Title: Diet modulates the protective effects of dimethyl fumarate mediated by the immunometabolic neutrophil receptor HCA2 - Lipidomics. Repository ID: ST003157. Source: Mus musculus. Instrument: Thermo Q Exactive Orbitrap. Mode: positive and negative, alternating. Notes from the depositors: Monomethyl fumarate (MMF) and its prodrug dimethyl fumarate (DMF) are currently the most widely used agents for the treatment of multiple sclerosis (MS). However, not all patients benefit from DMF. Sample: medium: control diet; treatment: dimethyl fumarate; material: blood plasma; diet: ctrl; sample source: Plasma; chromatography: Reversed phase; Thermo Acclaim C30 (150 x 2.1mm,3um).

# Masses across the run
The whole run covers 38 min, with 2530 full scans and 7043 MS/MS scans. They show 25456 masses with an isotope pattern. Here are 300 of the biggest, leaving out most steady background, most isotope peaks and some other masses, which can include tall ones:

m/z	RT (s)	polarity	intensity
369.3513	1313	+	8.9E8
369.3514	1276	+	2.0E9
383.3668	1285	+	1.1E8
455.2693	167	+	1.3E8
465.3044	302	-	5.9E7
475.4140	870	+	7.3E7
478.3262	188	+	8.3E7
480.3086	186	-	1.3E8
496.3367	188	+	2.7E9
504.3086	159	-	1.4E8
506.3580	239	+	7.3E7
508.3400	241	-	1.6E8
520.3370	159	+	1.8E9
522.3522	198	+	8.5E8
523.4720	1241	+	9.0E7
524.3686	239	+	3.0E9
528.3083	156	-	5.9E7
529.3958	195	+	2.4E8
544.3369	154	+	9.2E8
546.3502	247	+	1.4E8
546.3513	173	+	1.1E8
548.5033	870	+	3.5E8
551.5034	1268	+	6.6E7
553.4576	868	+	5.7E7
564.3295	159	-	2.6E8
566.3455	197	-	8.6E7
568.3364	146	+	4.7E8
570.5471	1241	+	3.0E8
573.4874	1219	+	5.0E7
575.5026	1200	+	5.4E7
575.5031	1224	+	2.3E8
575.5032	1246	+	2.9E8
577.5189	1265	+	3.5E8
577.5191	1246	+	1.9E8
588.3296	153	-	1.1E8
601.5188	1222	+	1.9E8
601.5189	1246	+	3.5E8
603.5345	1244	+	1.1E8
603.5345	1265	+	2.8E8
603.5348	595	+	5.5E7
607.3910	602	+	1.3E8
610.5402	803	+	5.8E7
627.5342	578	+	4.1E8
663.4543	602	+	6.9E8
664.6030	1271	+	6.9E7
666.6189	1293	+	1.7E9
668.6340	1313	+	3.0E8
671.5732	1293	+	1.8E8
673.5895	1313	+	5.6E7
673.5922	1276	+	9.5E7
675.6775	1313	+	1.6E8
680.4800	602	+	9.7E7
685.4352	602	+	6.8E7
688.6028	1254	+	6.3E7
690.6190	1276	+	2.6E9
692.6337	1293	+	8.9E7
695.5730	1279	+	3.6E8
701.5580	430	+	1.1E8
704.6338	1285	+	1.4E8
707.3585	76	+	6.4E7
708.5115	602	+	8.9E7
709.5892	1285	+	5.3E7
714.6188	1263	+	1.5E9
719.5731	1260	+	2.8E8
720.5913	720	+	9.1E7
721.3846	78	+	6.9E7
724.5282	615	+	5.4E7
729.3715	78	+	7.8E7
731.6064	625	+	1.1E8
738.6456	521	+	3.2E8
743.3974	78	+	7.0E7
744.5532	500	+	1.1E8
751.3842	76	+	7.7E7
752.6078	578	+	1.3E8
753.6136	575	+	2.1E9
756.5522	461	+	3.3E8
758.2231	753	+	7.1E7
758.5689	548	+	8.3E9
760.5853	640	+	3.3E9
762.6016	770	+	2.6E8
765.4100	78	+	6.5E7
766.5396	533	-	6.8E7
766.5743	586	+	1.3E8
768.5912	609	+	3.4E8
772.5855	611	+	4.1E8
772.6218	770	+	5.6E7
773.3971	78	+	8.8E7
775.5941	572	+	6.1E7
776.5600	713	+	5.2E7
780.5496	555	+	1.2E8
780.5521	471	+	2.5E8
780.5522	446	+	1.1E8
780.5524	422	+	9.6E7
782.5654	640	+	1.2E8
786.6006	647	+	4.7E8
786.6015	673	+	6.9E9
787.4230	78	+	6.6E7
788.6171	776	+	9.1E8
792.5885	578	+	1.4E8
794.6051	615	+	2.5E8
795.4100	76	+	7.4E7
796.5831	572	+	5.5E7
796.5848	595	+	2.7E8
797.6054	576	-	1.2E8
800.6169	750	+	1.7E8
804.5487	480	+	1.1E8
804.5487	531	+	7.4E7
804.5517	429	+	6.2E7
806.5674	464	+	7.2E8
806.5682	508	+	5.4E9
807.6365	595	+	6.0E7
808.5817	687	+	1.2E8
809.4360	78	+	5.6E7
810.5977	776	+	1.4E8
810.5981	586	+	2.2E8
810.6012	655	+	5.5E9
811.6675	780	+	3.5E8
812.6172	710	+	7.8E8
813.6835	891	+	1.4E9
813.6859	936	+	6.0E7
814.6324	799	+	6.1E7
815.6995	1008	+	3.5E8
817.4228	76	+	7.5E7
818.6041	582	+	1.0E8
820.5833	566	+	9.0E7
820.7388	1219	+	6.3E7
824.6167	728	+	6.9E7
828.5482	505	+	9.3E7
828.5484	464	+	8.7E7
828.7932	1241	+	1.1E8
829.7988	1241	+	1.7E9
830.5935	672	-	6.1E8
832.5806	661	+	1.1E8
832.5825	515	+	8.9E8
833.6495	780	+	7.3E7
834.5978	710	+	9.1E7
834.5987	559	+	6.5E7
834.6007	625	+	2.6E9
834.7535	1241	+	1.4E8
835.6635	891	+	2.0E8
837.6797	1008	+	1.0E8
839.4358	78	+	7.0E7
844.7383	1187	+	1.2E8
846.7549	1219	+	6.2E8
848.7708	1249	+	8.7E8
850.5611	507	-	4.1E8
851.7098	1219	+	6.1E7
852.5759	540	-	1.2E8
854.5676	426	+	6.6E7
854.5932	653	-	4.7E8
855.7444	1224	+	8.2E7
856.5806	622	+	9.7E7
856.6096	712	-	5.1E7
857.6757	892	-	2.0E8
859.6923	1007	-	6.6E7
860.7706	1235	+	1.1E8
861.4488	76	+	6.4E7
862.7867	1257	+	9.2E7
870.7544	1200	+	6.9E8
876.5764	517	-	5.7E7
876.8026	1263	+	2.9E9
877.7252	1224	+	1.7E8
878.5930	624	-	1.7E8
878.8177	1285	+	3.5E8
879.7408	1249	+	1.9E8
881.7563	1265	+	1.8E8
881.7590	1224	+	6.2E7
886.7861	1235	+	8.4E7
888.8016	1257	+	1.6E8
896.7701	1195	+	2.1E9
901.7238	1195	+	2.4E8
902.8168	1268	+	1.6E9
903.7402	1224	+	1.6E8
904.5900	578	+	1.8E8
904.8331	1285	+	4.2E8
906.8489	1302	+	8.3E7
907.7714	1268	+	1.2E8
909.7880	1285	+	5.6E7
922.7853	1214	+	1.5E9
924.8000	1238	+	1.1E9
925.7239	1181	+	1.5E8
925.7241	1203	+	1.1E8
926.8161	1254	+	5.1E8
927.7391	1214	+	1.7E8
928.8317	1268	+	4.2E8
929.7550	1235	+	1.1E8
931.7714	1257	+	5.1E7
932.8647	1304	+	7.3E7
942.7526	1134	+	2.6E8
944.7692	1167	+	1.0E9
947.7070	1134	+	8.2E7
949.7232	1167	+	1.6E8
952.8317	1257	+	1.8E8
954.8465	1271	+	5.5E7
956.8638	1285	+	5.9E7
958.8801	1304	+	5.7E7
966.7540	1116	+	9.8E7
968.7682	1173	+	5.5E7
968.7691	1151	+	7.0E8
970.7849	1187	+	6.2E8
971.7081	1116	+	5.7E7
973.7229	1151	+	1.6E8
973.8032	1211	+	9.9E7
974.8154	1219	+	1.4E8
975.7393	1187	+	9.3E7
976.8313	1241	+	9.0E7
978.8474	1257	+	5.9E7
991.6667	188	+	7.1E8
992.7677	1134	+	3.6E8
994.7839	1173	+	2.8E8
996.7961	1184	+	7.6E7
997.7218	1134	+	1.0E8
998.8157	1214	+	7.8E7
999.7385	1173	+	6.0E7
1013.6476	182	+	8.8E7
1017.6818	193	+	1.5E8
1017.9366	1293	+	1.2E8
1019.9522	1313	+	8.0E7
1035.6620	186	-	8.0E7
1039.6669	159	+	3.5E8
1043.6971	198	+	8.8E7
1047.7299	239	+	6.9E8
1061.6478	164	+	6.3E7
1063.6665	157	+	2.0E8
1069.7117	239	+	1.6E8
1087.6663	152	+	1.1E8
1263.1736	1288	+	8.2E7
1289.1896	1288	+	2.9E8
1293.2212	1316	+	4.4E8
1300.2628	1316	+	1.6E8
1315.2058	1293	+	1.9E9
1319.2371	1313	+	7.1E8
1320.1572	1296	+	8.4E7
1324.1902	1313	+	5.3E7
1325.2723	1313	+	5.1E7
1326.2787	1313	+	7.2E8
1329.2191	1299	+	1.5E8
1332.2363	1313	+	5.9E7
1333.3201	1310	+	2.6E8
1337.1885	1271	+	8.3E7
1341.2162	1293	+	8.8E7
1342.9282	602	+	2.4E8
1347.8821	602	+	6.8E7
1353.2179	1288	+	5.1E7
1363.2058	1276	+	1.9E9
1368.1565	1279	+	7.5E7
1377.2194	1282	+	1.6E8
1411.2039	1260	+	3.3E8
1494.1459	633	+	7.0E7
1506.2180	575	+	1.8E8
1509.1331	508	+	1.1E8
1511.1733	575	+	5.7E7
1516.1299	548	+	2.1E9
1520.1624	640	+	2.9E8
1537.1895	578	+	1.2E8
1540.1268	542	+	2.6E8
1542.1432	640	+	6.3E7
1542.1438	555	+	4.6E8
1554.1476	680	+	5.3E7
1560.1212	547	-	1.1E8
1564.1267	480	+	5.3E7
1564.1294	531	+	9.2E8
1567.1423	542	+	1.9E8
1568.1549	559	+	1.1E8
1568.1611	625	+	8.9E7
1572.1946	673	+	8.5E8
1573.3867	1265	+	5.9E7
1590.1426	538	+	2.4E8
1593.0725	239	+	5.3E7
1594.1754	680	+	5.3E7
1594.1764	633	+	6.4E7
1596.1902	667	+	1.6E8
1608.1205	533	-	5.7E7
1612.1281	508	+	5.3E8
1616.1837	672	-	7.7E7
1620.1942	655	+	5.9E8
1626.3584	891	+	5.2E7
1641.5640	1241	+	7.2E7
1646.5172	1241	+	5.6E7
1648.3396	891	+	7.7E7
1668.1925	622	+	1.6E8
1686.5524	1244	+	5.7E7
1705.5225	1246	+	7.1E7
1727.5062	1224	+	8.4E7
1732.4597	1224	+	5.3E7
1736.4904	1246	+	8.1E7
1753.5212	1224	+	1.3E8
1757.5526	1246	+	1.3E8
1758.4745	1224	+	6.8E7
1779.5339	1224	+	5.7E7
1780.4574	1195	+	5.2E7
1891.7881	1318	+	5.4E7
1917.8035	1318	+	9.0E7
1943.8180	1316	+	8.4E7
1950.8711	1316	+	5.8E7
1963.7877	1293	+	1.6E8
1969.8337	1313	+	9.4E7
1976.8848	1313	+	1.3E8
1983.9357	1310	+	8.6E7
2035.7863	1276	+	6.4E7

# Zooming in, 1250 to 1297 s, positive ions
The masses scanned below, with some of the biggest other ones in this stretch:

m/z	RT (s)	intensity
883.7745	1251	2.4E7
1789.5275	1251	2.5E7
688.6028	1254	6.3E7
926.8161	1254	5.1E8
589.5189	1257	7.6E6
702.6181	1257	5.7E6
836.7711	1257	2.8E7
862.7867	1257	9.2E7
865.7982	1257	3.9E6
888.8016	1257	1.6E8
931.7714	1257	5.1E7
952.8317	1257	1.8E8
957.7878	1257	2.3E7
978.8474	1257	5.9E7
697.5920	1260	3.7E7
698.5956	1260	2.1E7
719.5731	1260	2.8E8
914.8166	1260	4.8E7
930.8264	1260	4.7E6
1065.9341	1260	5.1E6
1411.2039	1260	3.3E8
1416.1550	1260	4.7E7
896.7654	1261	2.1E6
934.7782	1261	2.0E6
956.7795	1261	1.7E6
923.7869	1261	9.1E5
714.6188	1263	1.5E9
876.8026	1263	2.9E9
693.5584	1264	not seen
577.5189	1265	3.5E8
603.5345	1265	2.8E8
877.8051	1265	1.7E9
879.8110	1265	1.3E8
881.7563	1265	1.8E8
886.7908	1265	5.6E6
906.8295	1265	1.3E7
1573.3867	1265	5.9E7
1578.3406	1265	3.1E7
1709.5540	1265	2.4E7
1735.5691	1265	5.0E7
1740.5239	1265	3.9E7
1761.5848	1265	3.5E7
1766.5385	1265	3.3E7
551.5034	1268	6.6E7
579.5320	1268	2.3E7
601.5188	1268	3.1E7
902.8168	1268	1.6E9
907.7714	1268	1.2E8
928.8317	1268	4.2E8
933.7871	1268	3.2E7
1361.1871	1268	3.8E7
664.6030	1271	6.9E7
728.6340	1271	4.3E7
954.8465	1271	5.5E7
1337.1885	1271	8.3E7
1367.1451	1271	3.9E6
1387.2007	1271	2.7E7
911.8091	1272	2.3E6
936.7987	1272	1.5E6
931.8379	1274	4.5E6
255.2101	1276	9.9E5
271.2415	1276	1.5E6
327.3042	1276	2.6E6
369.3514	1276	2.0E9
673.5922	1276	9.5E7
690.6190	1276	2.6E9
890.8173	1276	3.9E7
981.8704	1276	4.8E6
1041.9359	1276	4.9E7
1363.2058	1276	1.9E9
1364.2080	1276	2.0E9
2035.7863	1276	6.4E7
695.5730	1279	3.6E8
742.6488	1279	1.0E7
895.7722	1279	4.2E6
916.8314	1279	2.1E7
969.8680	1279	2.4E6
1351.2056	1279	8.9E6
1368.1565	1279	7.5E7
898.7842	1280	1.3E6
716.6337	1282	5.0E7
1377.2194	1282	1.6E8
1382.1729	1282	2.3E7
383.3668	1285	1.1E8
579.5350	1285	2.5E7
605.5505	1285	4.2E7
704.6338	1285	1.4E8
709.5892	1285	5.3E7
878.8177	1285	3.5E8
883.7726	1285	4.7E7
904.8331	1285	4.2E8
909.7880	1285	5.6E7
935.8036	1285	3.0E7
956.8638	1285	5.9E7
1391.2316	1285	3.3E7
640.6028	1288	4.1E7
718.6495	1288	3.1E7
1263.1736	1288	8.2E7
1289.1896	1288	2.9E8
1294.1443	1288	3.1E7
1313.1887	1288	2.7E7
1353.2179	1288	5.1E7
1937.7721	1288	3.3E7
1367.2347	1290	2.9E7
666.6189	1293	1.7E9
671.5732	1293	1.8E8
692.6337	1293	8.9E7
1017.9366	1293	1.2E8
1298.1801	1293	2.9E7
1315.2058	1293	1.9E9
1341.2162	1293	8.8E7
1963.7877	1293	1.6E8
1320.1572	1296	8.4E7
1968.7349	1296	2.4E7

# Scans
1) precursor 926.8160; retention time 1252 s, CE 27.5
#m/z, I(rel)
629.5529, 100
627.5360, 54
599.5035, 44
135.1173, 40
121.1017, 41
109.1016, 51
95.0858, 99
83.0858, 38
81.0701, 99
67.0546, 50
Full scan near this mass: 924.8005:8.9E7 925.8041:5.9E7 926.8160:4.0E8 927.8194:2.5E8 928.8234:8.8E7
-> Lipid: TG 56:5 (C59H104O6, [M+NH4]+).
Assigned peaks: 67.0546 C5H7+; 81.0701 C6H9+; 83.0858 C6H11+; 95.0858 C7H11+; 109.1016 C8H13+; 121.1017 C9H13+; 135.1173 C10H15+; 599.5035 C39H67O4+; 627.5360 C41H71O4+; 629.5529 C41H73O4+

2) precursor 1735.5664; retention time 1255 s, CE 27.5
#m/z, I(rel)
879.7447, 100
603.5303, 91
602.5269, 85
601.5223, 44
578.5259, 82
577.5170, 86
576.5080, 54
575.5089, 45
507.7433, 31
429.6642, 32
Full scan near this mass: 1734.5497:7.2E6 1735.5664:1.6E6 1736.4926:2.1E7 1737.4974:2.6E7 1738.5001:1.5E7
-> Ion formula C110H208NO12+; adduct and structure open. Another ion of the same compound would help confirm this. Much of the strong signal is not assigned to this ion.

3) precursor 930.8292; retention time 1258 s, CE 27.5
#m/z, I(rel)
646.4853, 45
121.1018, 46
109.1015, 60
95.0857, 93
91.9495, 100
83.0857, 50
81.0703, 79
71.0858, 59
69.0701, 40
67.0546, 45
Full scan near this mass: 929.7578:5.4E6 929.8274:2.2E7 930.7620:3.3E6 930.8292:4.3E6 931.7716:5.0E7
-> Low-mass fragments fit 121.1018 C9H13+, 109.1015 C8H13+, 95.0857 C7H11+, 83.0857 C6H11+, 81.0703 C6H9+, 71.0858 C5H11+, 69.0701 C5H9+, 67.0546 C5H7+.

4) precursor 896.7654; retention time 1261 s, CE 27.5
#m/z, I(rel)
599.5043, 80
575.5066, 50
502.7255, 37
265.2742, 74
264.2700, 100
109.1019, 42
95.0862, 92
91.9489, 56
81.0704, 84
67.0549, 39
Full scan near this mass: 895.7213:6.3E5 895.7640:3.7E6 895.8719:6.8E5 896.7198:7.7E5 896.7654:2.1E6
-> Ion formula probably C57H102NO6+. Class: Glycerolipids. A better scan would help confirm this.
Assigned peaks: 67.0549 C5H7+; 81.0704 C6H9+; 95.0862 C7H11+; 109.1019 C8H13+; 264.2700 C18H34N+; 575.5066 C37H67O4+; 599.5043 C39H67O4+

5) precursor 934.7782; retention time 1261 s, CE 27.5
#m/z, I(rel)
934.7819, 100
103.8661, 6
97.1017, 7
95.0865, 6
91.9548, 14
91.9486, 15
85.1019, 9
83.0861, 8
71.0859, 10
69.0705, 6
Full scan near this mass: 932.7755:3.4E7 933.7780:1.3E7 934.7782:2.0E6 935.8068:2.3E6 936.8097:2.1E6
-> Ion formula C58H105NNaO6+; adduct and structure open. Another ion of the same compound would help confirm this.
Assigned peaks: 69.0705 C5H9+; 71.0859 C5H11+; 83.0861 C6H11+; 85.1019 C6H13+; 95.0865 C7H11+; 97.1017 C7H13+; 934.7819 C58H105NNaO6+ (precursor)

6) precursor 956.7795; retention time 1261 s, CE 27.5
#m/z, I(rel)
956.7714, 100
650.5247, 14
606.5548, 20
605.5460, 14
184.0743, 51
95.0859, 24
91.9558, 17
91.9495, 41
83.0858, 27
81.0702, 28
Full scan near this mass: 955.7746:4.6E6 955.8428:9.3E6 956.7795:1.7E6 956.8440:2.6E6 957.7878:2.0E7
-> Low-mass fragments fit 95.0859 C7H11+, 83.0858 C6H11+, 81.0702 C6H9+. The spectrum may be mixed.

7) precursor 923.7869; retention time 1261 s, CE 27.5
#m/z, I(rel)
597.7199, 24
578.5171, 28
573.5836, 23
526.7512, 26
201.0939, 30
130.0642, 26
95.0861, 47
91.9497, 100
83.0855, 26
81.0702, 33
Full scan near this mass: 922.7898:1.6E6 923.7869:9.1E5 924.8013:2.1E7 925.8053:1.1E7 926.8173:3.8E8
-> Ion formula probably C59H104NO6+. The selected precursor is its M+1 isotope peak.

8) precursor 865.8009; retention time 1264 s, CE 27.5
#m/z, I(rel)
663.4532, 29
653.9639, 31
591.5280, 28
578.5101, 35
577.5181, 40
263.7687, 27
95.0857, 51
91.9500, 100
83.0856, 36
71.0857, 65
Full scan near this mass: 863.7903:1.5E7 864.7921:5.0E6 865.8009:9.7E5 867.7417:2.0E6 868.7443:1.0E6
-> Ion formula C53H105N2O6+; adduct and structure open. Another ion of the same compound would help confirm this.

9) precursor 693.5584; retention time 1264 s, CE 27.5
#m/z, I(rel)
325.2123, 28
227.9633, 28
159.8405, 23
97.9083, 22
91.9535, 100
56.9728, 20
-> Ion formula C47H74NaO2+; adduct and structure open. Another ion of the same compound would help confirm this. Much of the strong signal is not assigned to this ion.

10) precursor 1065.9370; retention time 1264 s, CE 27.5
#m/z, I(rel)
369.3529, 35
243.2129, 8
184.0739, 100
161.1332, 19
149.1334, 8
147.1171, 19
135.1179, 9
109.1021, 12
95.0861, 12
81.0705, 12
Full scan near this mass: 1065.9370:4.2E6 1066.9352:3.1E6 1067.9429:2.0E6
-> Low-mass fragments fit 161.1332 C12H17+, 149.1334 C11H17+, 147.1171 C11H15+, 135.1179 C10H15+, 109.1021 C8H13+, 95.0861 C7H11+, 81.0705 C6H9+.

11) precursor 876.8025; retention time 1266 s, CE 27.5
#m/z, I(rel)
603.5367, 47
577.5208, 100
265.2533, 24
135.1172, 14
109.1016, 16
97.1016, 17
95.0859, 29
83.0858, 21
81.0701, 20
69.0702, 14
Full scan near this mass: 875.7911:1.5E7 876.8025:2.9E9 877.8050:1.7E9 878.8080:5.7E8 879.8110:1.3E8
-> [M+NH4]+ of TG 52:2, C55H102O6 (rule-based lipid annotation).
Assigned peaks: 69.0702 C5H9+; 81.0701 C6H9+; 83.0858 C6H11+; 95.0859 C7H11+; 97.1016 C7H13+; 109.1016 C8H13+; 135.1172 C10H15+; 265.2533 C18H33O+; 577.5208 C37H69O4+; 603.5367 C39H71O4+

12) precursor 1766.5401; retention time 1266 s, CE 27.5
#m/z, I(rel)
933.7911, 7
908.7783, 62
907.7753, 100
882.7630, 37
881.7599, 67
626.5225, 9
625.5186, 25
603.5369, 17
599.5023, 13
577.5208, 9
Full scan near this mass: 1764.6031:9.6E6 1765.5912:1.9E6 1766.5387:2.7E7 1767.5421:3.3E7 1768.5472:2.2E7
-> Ion formula probably C114H205O12+. Another ion of the same compound would help confirm this. Much of the strong signal is not assigned to this ion.

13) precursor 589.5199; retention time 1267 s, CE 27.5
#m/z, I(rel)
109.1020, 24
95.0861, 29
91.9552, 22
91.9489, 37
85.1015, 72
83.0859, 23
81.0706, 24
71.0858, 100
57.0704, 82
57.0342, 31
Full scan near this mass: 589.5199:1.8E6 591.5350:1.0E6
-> C38H69O4+; most likely C38H70O5 as [M+H-H2O]+. No structure assigned. Class: Glycerolipids.
Assigned peaks: 57.0342 C3H5O+; 57.0704 C4H9+; 71.0858 C5H11+; 81.0706 C6H9+; 83.0859 C6H11+; 85.1015 C6H13+; 95.0861 C7H11+; 109.1020 C8H13+

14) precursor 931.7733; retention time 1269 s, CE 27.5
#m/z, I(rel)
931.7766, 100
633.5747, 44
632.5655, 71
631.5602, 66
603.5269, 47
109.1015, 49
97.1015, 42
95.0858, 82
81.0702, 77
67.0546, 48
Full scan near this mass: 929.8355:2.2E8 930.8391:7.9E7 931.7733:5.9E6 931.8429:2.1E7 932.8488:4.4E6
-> This mass peaks at the same time as that of scan 1, and the two masses fit one molecule, C59H104O6, as [M+NH4]+ there and [M+Na]+ here. The ion is then C59H104NaO6+.
Assigned peaks: 67.0546 C5H7+; 81.0702 C6H9+; 95.0858 C7H11+; 97.1015 C7H13+; 109.1015 C8H13+; 931.7766 C59H104NaO6+ (precursor)

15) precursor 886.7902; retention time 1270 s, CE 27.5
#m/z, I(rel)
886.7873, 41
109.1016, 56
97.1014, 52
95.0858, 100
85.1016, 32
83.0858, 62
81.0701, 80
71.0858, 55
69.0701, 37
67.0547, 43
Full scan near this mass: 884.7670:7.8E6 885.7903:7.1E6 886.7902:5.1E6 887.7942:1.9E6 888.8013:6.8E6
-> Ion formula probably C54H105NNaO6+. Another ion of the same compound would help confirm this.
Assigned peaks: 67.0547 C5H7+; 69.0701 C5H9+; 71.0858 C5H11+; 81.0701 C6H9+; 83.0858 C6H11+; 85.1016 C6H13+; 95.0858 C7H11+; 97.1014 C7H13+; 109.1016 C8H13+; 886.7873 C54H105NNaO6+ (precursor)

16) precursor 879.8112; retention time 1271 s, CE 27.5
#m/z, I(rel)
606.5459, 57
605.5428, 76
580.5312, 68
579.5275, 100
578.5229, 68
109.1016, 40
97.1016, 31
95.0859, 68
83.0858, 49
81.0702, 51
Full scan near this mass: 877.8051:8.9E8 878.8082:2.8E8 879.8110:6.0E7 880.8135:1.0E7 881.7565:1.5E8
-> Ion formula probably C54H107N2O6+. Another ion of the same compound would help confirm this.
Assigned peaks: 81.0702 C6H9+; 83.0858 C6H11+; 95.0859 C7H11+; 97.1016 C7H13+; 109.1016 C8H13+; 580.5312 C36H70NO4+; 605.5428 C38H71NO4+•; 606.5459 C38H72NO4+

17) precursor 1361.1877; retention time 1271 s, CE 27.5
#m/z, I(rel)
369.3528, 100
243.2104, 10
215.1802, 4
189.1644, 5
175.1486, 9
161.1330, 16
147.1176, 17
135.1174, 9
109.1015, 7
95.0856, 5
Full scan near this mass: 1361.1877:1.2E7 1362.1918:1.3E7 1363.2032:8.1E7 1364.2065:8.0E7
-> Low-mass fragments fit 161.1330 C12H17+, 147.1176 C11H15+, 135.1174 C10H15+, 109.1015 C8H13+.

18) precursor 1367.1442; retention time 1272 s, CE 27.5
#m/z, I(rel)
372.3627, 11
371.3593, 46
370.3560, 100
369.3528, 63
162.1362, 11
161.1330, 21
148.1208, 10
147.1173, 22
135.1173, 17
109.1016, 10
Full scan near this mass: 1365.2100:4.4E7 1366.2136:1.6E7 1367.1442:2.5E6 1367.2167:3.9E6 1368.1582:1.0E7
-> Low-mass fragments fit 161.1330 C12H17+, 147.1173 C11H15+, 135.1173 C10H15+, 109.1016 C8H13+. The spectrum may be mixed.

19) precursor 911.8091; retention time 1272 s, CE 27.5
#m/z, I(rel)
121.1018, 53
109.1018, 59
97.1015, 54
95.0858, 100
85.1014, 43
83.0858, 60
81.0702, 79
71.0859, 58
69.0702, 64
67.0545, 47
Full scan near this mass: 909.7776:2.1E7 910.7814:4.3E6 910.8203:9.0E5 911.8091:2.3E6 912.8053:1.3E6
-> Ion formula probably C59H107O6+. Another ion of the same compound would help confirm this.
Assigned peaks: 67.0545 C5H7+; 69.0702 C5H9+; 71.0859 C5H11+; 81.0702 C6H9+; 83.0858 C6H11+; 85.1014 C6H13+; 95.0858 C7H11+; 97.1015 C7H13+; 109.1018 C8H13+; 121.1018 C9H13+

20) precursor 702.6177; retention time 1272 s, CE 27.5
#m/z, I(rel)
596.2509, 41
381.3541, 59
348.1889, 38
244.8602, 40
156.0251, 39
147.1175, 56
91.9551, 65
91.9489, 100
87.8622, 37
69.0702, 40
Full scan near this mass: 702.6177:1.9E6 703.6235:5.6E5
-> Ion formula C48H80NO2+; adduct and structure open. A better scan would help confirm this. Much of the strong signal is not assigned to this ion.

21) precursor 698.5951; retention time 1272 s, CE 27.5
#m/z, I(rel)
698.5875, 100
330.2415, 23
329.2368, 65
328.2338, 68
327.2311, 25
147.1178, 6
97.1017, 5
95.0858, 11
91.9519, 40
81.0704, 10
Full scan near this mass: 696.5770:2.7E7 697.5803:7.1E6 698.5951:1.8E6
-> Low-mass fragments fit 147.1178 C11H15+, 97.1017 C7H13+, 95.0858 C7H11+, 81.0704 C6H9+.

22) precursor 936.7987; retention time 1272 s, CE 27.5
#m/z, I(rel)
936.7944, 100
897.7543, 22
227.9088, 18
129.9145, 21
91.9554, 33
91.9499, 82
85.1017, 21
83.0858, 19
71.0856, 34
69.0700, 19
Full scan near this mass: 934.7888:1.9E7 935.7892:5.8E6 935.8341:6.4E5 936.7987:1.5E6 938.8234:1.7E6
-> Low-mass fragments fit 85.1017 C6H13+, 83.0858 C6H11+, 71.0856 C5H11+, 69.0700 C5H9+.

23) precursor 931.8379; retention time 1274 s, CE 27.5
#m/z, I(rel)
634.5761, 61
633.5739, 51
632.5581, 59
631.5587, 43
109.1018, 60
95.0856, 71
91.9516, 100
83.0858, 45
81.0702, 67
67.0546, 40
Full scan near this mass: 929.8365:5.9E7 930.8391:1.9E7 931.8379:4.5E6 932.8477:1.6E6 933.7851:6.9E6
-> Ion formula C58H111N2O6+; adduct and structure open. Another ion of the same compound would help confirm this.
Assigned peaks: 67.0546 C5H7+; 81.0702 C6H9+; 83.0858 C6H11+; 95.0856 C7H11+; 109.1018 C8H13+; 631.5587 C40H73NO4+•; 633.5739 C40H75NO4+•; 634.5761 C40H76NO4+

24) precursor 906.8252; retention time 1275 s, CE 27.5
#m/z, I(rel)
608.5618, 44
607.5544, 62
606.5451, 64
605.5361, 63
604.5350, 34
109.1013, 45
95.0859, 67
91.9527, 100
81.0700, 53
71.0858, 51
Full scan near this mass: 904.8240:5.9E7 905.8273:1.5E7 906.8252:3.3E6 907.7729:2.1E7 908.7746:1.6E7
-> Low-mass fragments fit 109.1013 C8H13+, 95.0859 C7H11+, 81.0700 C6H9+, 71.0858 C5H11+.

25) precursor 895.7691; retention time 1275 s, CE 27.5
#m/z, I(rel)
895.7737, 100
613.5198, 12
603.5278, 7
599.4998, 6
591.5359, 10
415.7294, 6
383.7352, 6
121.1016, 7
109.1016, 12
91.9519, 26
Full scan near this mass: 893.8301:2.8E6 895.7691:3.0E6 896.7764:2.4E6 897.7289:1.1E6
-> Ion formula C56H104NaO6+; adduct and structure open. A better scan would help confirm this.

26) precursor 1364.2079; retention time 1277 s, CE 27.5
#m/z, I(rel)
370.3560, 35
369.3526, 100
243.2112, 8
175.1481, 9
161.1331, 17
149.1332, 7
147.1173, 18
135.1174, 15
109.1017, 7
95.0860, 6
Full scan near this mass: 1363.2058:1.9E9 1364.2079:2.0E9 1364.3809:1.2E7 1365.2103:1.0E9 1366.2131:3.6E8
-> Low-mass fragments fit 161.1331 C12H17+, 149.1332 C11H17+, 147.1173 C11H15+, 135.1174 C10H15+, 109.1017 C8H13+, 95.0860 C7H11+.

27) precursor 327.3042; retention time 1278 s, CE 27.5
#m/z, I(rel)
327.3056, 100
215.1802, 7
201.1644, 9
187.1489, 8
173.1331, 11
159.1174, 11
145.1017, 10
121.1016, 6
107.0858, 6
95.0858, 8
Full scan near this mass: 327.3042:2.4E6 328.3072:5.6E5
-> Ion formula probably C24H39+.
Assigned peaks: 95.0858 C7H11+; 107.0858 C8H11+; 121.1016 C9H13+; 145.1017 C11H13+ loss of C13H26; 159.1174 C12H15+ loss of C12H24; 173.1331 C13H17+ loss of C11H22; 187.1489 C14H19+ loss of C10H20; 201.1644 C15H21+ loss of C9H18; 215.1802 C16H23+ loss of C8H16; 327.3056 C24H39+ (precursor)

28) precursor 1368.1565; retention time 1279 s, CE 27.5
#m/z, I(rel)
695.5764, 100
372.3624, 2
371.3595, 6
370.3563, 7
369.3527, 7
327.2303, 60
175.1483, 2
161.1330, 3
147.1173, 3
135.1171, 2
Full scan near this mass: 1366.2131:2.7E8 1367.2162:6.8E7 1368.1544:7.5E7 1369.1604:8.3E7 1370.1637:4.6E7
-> Ion formula probably C94H152NaO4+. Another ion of the same compound would help confirm this. Much of the strong signal is not assigned to this ion.

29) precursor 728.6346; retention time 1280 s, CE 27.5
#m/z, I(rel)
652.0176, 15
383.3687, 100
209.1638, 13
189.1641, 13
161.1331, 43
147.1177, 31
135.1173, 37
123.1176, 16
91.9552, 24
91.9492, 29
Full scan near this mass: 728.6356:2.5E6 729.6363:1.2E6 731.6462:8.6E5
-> Tentatively CCC=CCC=CCC=CCC=CCC=CCCCCCC(=O)OC1CCC2(C)C(=CCC3C2CCC2(C)C(C(C)C=CC(C)C(C)C)CCC32)C1 or a related isomer (C50H78O2, [M+NH4]+). Class: Steroids and steroid derivatives.
Assigned peaks: 123.1176 C9H15+; 135.1173 C10H15+; 147.1177 C11H15+; 161.1331 C12H17+; 189.1641 C14H21+; 383.3687 C28H47+
Ranked candidates for C50H78O2 [M+NH4]+: CCC=CCC=CCC=CCC=CCC=CCCCCCC(=O)OC1CCC2(C)C(=CCC3C2CCC2(C)C(C(C)C=CC(C)C(C)C)CCC32)C1 (0.31); SE 28:1/22:6, CCC=CCC=CCC=CCC=CCC=CCC=CCCC(=O)OC1CCC2(C)C(=CCC3C2CCC2(C)C(C(C)CCC(C)C(C)C)CCC32)C1 (0.10); other (0.59)

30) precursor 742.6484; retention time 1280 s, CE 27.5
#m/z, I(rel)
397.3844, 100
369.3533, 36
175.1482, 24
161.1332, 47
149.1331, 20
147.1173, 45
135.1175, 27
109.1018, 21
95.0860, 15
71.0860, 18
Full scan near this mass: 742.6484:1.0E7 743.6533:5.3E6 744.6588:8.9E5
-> Likely SE 29:1/22:6, CCC=CCC=CCC=CCC=CCC=CCC=CCCC(=O)OC1CCC2(C)C(=CCC3C2CCC2(C)C(C(C)CCC(CC)C(C)C)CCC32)C1 or a close isomer (C51H80O2, [M+NH4]+). Class: Steroids and steroid derivatives.
Assigned peaks: 71.0860 C5H11+; 95.0860 C7H11+; 109.1018 C8H13+; 135.1175 C10H15+; 147.1173 C11H15+; 149.1331 C11H17+; 161.1332 C12H17+; 175.1482 C13H19+; 369.3533 C27H45+; 397.3844 C29H49+

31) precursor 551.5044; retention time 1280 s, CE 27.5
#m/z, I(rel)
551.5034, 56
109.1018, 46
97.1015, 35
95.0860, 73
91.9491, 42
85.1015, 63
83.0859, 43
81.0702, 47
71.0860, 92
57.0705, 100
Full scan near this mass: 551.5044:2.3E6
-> Ion formula probably C35H67O4+.
Assigned peaks: 57.0705 C4H9+; 71.0860 C5H11+; 81.0702 C6H9+; 83.0859 C6H11+; 85.1015 C6H13+; 95.0860 C7H11+; 97.1015 C7H13+; 109.1018 C8H13+; 551.5034 C35H67O4+ (precursor)

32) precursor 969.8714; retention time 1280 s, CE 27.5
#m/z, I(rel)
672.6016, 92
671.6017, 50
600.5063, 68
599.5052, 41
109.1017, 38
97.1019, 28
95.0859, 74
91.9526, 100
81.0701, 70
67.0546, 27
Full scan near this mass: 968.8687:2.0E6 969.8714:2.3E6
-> Ion formula probably C62H114NO6+. The selected precursor is its M+1 isotope peak.

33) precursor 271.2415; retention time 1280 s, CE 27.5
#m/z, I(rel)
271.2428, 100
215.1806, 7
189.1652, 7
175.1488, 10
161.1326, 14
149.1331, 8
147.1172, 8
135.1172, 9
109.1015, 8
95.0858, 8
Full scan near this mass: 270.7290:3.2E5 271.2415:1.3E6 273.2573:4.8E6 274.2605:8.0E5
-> Ion formula C20H31+; adduct and structure open.
Assigned peaks: 95.0858 C7H11+ loss of C13H20; 109.1015 C8H13+ loss of C12H18; 135.1172 C10H15+ loss of C10H16; 147.1172 C11H15+ loss of C9H16; 149.1331 C11H17+ loss of C9H14; 161.1326 C12H17+ loss of C8H14; 175.1488 C13H19+ loss of C7H12; 189.1652 C14H21+ loss of C6H10; 215.1806 C16H23+ loss of C4H8; 271.2428 C20H31+ (precursor)

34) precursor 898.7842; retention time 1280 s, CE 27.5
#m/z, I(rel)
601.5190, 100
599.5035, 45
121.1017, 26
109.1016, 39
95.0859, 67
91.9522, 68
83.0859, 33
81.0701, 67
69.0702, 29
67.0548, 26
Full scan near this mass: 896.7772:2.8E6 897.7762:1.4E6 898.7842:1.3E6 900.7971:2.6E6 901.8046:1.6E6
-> C57H104NO6+; most likely C57H100O6 as [M+NH4]+. No structure assigned. Class: Glycerolipids.
Assigned peaks: 67.0548 C5H7+; 69.0702 C5H9+; 81.0701 C6H9+; 83.0859 C6H11+; 95.0859 C7H11+; 109.1016 C8H13+; 121.1017 C9H13+; 599.5035 C39H67O4+; 601.5190 C39H69O4+

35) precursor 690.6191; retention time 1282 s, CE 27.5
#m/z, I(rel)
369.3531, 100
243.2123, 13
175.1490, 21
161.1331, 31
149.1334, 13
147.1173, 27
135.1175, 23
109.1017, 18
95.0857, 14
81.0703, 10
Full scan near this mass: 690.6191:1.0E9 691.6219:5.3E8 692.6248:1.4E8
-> [M+NH4]+ of CE 20:4, C47H76O2 (rule-based lipid annotation). The chain is known only by its carbons and double bonds.
Assigned peaks: 81.0703 C6H9+; 95.0857 C7H11+; 109.1017 C8H13+; 135.1175 C10H15+; 147.1173 C11H15+; 149.1334 C11H17+; 161.1331 C12H17+; 175.1490 C13H19+; 243.2123 C18H27+; 369.3531 C27H45+

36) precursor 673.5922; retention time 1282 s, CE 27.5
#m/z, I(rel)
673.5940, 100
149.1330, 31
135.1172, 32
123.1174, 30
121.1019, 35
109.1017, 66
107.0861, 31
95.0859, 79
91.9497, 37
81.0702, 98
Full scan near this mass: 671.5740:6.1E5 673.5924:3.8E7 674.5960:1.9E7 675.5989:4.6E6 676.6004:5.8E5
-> Elutes with scan 35, and together they fit one molecule, C47H76O2, as [M+NH4]+ there and [M+H]+ here. Probably CE 20:4, C47H76O2, as [M+H]+.
Assigned peaks: 81.0702 C6H9+; 95.0859 C7H11+; 107.0861 C8H11+; 109.1017 C8H13+; 121.1019 C9H13+; 123.1174 C9H15+; 135.1172 C10H15+; 149.1330 C11H17+; 673.5940 C47H77O2+ (precursor)

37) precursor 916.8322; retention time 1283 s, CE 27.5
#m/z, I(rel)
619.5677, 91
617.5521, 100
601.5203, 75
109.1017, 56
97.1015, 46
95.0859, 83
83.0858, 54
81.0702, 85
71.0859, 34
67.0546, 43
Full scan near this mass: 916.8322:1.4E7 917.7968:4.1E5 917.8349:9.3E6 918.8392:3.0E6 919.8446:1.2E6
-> [M+NH4]+ of TG 55:3, C58H106O6 (rule-based lipid annotation). Only the total of carbons and double bonds is known.
Assigned peaks: 67.0546 C5H7+; 71.0859 C5H11+; 81.0702 C6H9+; 83.0858 C6H11+; 95.0859 C7H11+; 97.1015 C7H13+; 109.1017 C8H13+; 601.5203 C39H69O4+; 617.5521 C40H73O4+; 619.5677 C40H75O4+

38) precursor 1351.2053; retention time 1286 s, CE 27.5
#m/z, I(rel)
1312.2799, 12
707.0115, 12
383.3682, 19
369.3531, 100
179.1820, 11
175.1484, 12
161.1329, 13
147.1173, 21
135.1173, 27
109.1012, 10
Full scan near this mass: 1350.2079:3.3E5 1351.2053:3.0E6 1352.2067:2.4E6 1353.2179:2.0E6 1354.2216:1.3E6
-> Low-mass fragments fit 161.1329 C12H17+, 147.1173 C11H15+, 135.1173 C10H15+, 109.1012 C8H13+.

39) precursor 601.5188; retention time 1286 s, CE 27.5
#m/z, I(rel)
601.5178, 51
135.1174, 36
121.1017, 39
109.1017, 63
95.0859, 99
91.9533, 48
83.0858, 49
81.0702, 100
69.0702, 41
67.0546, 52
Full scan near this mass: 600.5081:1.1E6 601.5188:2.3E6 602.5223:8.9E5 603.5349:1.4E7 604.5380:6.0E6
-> C39H69O4+; most likely C39H70O5 as [M+H-H2O]+. No structure assigned. Class: Glycerolipids.
Assigned peaks: 67.0546 C5H7+; 69.0702 C5H9+; 81.0702 C6H9+; 83.0858 C6H11+; 95.0859 C7H11+; 109.1017 C8H13+; 121.1017 C9H13+; 135.1174 C10H15+; 601.5178 C39H69O4+ (precursor)

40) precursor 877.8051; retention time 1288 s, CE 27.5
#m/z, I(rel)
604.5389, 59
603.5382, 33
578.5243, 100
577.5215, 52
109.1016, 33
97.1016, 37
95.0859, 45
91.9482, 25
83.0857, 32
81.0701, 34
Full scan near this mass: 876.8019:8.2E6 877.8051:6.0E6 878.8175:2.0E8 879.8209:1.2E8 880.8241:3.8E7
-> Ion formula probably C55H106NO6+. Class: Glycerolipids. The selected precursor is its M+1 isotope peak.

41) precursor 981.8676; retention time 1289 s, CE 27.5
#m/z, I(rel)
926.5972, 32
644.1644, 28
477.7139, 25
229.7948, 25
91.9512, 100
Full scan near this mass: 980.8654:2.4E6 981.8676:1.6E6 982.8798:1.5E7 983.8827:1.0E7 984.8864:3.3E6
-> Ion formula probably C63H114NO6+. The selected precursor is its M+1 isotope peak.

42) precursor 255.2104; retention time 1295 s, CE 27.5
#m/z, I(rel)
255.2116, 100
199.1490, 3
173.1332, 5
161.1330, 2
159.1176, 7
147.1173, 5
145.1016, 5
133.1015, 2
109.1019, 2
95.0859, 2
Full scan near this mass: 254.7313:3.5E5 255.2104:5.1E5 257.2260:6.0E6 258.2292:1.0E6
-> Ion formula C19H27+; adduct and structure open. Class: Steroids and steroid derivatives.
Assigned peaks: 95.0859 C7H11+ loss of C12H16; 109.1019 C8H13+ loss of C11H14; 133.1015 C10H13+ loss of C9H14; 145.1016 C11H13+ loss of C8H14; 147.1173 C11H15+ loss of C8H12; 159.1176 C12H15+ loss of C7H12; 161.1330 C12H17+ loss of C7H10; 173.1332 C13H17+ loss of C6H10; 199.1490 C15H19+ loss of C4H8; 255.2116 C19H27+ (precursor)
Ranked candidates for C19H30O2 [M+H-2H2O]+: CC12C=CCC1C1C(O)CC3CC(O)CCC3(C)C1CC2 (0.10); other (0.90)

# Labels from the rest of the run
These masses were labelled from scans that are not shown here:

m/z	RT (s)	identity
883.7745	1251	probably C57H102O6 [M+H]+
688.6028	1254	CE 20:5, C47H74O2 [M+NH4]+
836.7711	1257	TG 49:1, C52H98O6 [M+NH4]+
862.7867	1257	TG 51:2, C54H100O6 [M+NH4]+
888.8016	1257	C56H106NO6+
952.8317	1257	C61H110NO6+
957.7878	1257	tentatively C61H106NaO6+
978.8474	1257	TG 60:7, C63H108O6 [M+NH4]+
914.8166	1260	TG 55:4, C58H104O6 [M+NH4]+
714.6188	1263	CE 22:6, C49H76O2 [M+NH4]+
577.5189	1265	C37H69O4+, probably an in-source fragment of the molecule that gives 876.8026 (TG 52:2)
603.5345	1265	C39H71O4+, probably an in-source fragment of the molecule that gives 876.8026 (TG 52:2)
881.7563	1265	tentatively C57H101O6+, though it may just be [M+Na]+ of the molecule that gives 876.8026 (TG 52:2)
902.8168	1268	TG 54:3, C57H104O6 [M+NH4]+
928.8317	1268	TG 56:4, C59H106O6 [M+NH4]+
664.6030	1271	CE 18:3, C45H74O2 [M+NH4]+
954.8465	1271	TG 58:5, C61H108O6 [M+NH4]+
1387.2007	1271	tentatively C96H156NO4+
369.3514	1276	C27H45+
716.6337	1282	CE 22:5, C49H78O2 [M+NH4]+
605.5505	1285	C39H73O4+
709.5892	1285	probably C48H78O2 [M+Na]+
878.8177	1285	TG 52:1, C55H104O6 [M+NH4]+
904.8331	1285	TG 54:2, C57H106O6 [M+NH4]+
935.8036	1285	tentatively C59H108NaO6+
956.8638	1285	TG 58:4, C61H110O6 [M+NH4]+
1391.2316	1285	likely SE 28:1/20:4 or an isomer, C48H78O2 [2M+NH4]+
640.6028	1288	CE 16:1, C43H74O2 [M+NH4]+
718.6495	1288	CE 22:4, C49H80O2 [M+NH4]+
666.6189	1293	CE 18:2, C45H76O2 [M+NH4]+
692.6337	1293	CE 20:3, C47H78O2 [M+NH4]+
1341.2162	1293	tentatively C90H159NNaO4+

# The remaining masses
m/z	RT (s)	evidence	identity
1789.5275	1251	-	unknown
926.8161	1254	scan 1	TG 56:5, C59H104O6 [M+NH4]+
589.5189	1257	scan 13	probably C38H70O5 [M+H-H2O]+
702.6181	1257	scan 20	probably C48H80NO2+ (the spectrum may be mixed)
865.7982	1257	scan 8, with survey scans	probably an isotope peak of 862.7867, and not the ion that its scan alone suggests
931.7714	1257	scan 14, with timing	probably [M+Na]+ of the molecule that gives 926.8161 (TG 56:5)
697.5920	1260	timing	probably [M+H]+ of the molecule that gives 714.6188 (CE 22:6)
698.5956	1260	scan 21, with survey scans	probably an isotope peak of 697.5920
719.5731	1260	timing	probably [M+Na]+ of the molecule that gives 714.6188 (CE 22:6)
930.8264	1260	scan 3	unknown
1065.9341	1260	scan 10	unknown
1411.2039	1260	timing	probably [2M+NH4]+ of the molecule that gives 714.6188 (CE 22:6)
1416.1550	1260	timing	probably [2M+Na]+ of the molecule that gives 714.6188 (CE 22:6)
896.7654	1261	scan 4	tentatively C57H102NO6+
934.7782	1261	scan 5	probably C58H105NNaO6+
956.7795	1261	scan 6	unknown
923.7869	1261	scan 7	perhaps an isotope peak of C59H104NO6+
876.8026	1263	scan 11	TG 52:2, C55H102O6 [M+NH4]+
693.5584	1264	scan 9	probably C47H74NaO2+ (the spectrum may be mixed) (not in the survey scan, so doubtful)
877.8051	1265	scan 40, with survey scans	probably an isotope peak of 876.8026
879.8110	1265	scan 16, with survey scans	probably an isotope peak of 876.8026, and not the ion that its scan alone suggests
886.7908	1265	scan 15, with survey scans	probably an isotope peak of 885.7912, and not the ion that its scan alone suggests
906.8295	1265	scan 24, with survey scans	probably an isotope peak of 902.8168
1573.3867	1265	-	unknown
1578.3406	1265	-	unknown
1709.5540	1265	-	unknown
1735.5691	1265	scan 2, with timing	probably [2M+NH4]+ of the molecule that gives 876.8026 (TG 52:2)
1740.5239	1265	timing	probably [2M+Na]+ of the molecule that gives 876.8026 (TG 52:2)
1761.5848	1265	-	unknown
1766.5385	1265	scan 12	tentatively C114H205O12+ (the spectrum may be mixed)
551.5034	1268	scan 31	tentatively C35H67O4+
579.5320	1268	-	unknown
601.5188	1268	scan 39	probably C39H70O5 [M+H-H2O]+
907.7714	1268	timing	probably [M+Na]+ of the molecule that gives 902.8168 (TG 54:3)
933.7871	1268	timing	probably [M+Na]+ of the molecule that gives 928.8317 (TG 56:4)
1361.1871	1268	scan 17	unknown
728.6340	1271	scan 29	tentatively CCC=CCC=CCC=CCC=CCC=CCCCCCC(=O)OC1CCC2(C)C(=CCC3C2CCC2(C)C(C(C)C=CC(C)C(C)C)CCC32)C1 or an isomer, C50H78O2 [M+NH4]+
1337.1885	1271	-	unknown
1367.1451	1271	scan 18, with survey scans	probably an isotope peak of 1366.1432
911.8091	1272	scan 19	tentatively C59H107O6+
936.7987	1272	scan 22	unknown
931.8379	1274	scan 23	probably C58H111N2O6+
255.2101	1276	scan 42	C19H27+
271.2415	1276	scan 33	C20H31+
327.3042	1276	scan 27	tentatively C24H39+
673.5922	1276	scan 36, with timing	probably [M+H]+ of the molecule that gives 690.6190 (CE 20:4)
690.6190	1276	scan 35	CE 20:4, C47H76O2 [M+NH4]+
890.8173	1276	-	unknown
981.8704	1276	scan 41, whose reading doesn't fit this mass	unknown
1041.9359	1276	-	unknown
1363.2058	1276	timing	probably [2M+NH4]+ of the molecule that gives 690.6190 (CE 20:4)
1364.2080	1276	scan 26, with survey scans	probably an isotope peak of 1363.2058
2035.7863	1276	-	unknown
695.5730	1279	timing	probably [M+Na]+ of the molecule that gives 690.6190 (CE 20:4)
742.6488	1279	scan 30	likely SE 29:1/22:6 or an isomer, C51H80O2 [M+NH4]+
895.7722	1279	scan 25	probably C56H104NaO6+
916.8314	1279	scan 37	TG 55:3, C58H106O6 [M+NH4]+
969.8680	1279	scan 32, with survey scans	probably an isotope peak of 968.8668
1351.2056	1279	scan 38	unknown
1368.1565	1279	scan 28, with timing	probably [2M+Na]+ of the molecule that gives 690.6190 (CE 20:4)
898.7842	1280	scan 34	probably C57H100O6 [M+NH4]+
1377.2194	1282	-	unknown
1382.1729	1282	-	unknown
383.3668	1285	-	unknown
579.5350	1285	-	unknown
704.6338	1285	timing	probably [M+NH4]+ of the molecule that gives 1391.2316 (likely SE 28:1/20:4 or an isomer)
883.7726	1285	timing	probably [M+Na]+ of the molecule that gives 878.8177 (TG 52:1)
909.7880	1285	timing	probably [M+Na]+ of the molecule that gives 904.8331 (TG 54:2)
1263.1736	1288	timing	probably [2M+NH4]+ of the molecule that gives 640.6028 (CE 16:1)
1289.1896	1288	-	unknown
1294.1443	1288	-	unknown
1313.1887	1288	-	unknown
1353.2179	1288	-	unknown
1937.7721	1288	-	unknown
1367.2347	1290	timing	probably [2M+NH4]+ of the molecule that gives 692.6337 (CE 20:3)
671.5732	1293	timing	probably [M+Na]+ of the molecule that gives 666.6189 (CE 18:2)
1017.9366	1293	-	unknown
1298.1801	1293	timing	probably [2M+H]+ of the molecule that gives 666.6189 (CE 18:2)
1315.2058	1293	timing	probably [2M+NH4]+ of the molecule that gives 666.6189 (CE 18:2)
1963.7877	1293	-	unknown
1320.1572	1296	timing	probably [2M+Na]+ of the molecule that gives 666.6189 (CE 18:2)
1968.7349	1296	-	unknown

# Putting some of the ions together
- At 1254 s, 2 masses probably come from one molecule, TG 56:5 (C59H104O6): 926.8161 [M+NH4]+ and 931.7714 [M+Na]+.
- At 1263 s, 5 masses probably come from one molecule, TG 52:2 (C55H102O6): 876.8026 [M+NH4]+, 1740.5239 [2M+Na]+, 1735.5691 [2M+NH4]+, 577.5189 fragment and 603.5345 fragment.
- At 1263 s, 5 masses probably come from one molecule, CE 22:6 (C49H76O2): 714.6188 [M+NH4]+, 697.5920 [M+H]+, 719.5731 [M+Na]+, 1416.1550 [2M+Na]+ and 1411.2039 [2M+NH4]+.
- At 1268 s, 2 masses probably come from one molecule, TG 54:3 (C57H104O6): 902.8168 [M+NH4]+ and 907.7714 [M+Na]+.
- At 1268 s, 2 masses probably come from one molecule, TG 56:4 (C59H106O6): 928.8317 [M+NH4]+ and 933.7871 [M+Na]+.
- At 1276 s, 5 masses probably come from one molecule, CE 20:4 (C47H76O2): 690.6190 [M+NH4]+, 673.5922 [M+H]+, 695.5730 [M+Na]+, 1368.1565 [2M+Na]+ and 1363.2058 [2M+NH4]+.
- At 1285 s, 2 masses probably come from one molecule, TG 54:2 (C57H106O6): 904.8331 [M+NH4]+ and 909.7880 [M+Na]+.
- At 1285 s, 2 masses probably come from one molecule, TG 52:1 (C55H104O6): 878.8177 [M+NH4]+ and 883.7726 [M+Na]+.
- At 1285 s, 2 masses probably come from one molecule, likely SE 28:1/20:4 or an isomer (C48H78O2): 1391.2316 [2M+NH4]+ and 704.6338 [M+NH4]+.
- At 1288 s, 2 masses probably come from one molecule, CE 16:1 (C43H74O2): 640.6028 [M+NH4]+ and 1263.1736 [2M+NH4]+.
- At 1293 s, 5 masses probably come from one molecule, CE 18:2 (C45H76O2): 666.6189 [M+NH4]+, 671.5732 [M+Na]+, 1298.1801 [2M+H]+, 1320.1572 [2M+Na]+ and 1315.2058 [2M+NH4]+.
- At 1293 s, 2 masses probably come from one molecule, CE 20:3 (C47H78O2): 692.6337 [M+NH4]+ and 1367.2347 [2M+NH4]+.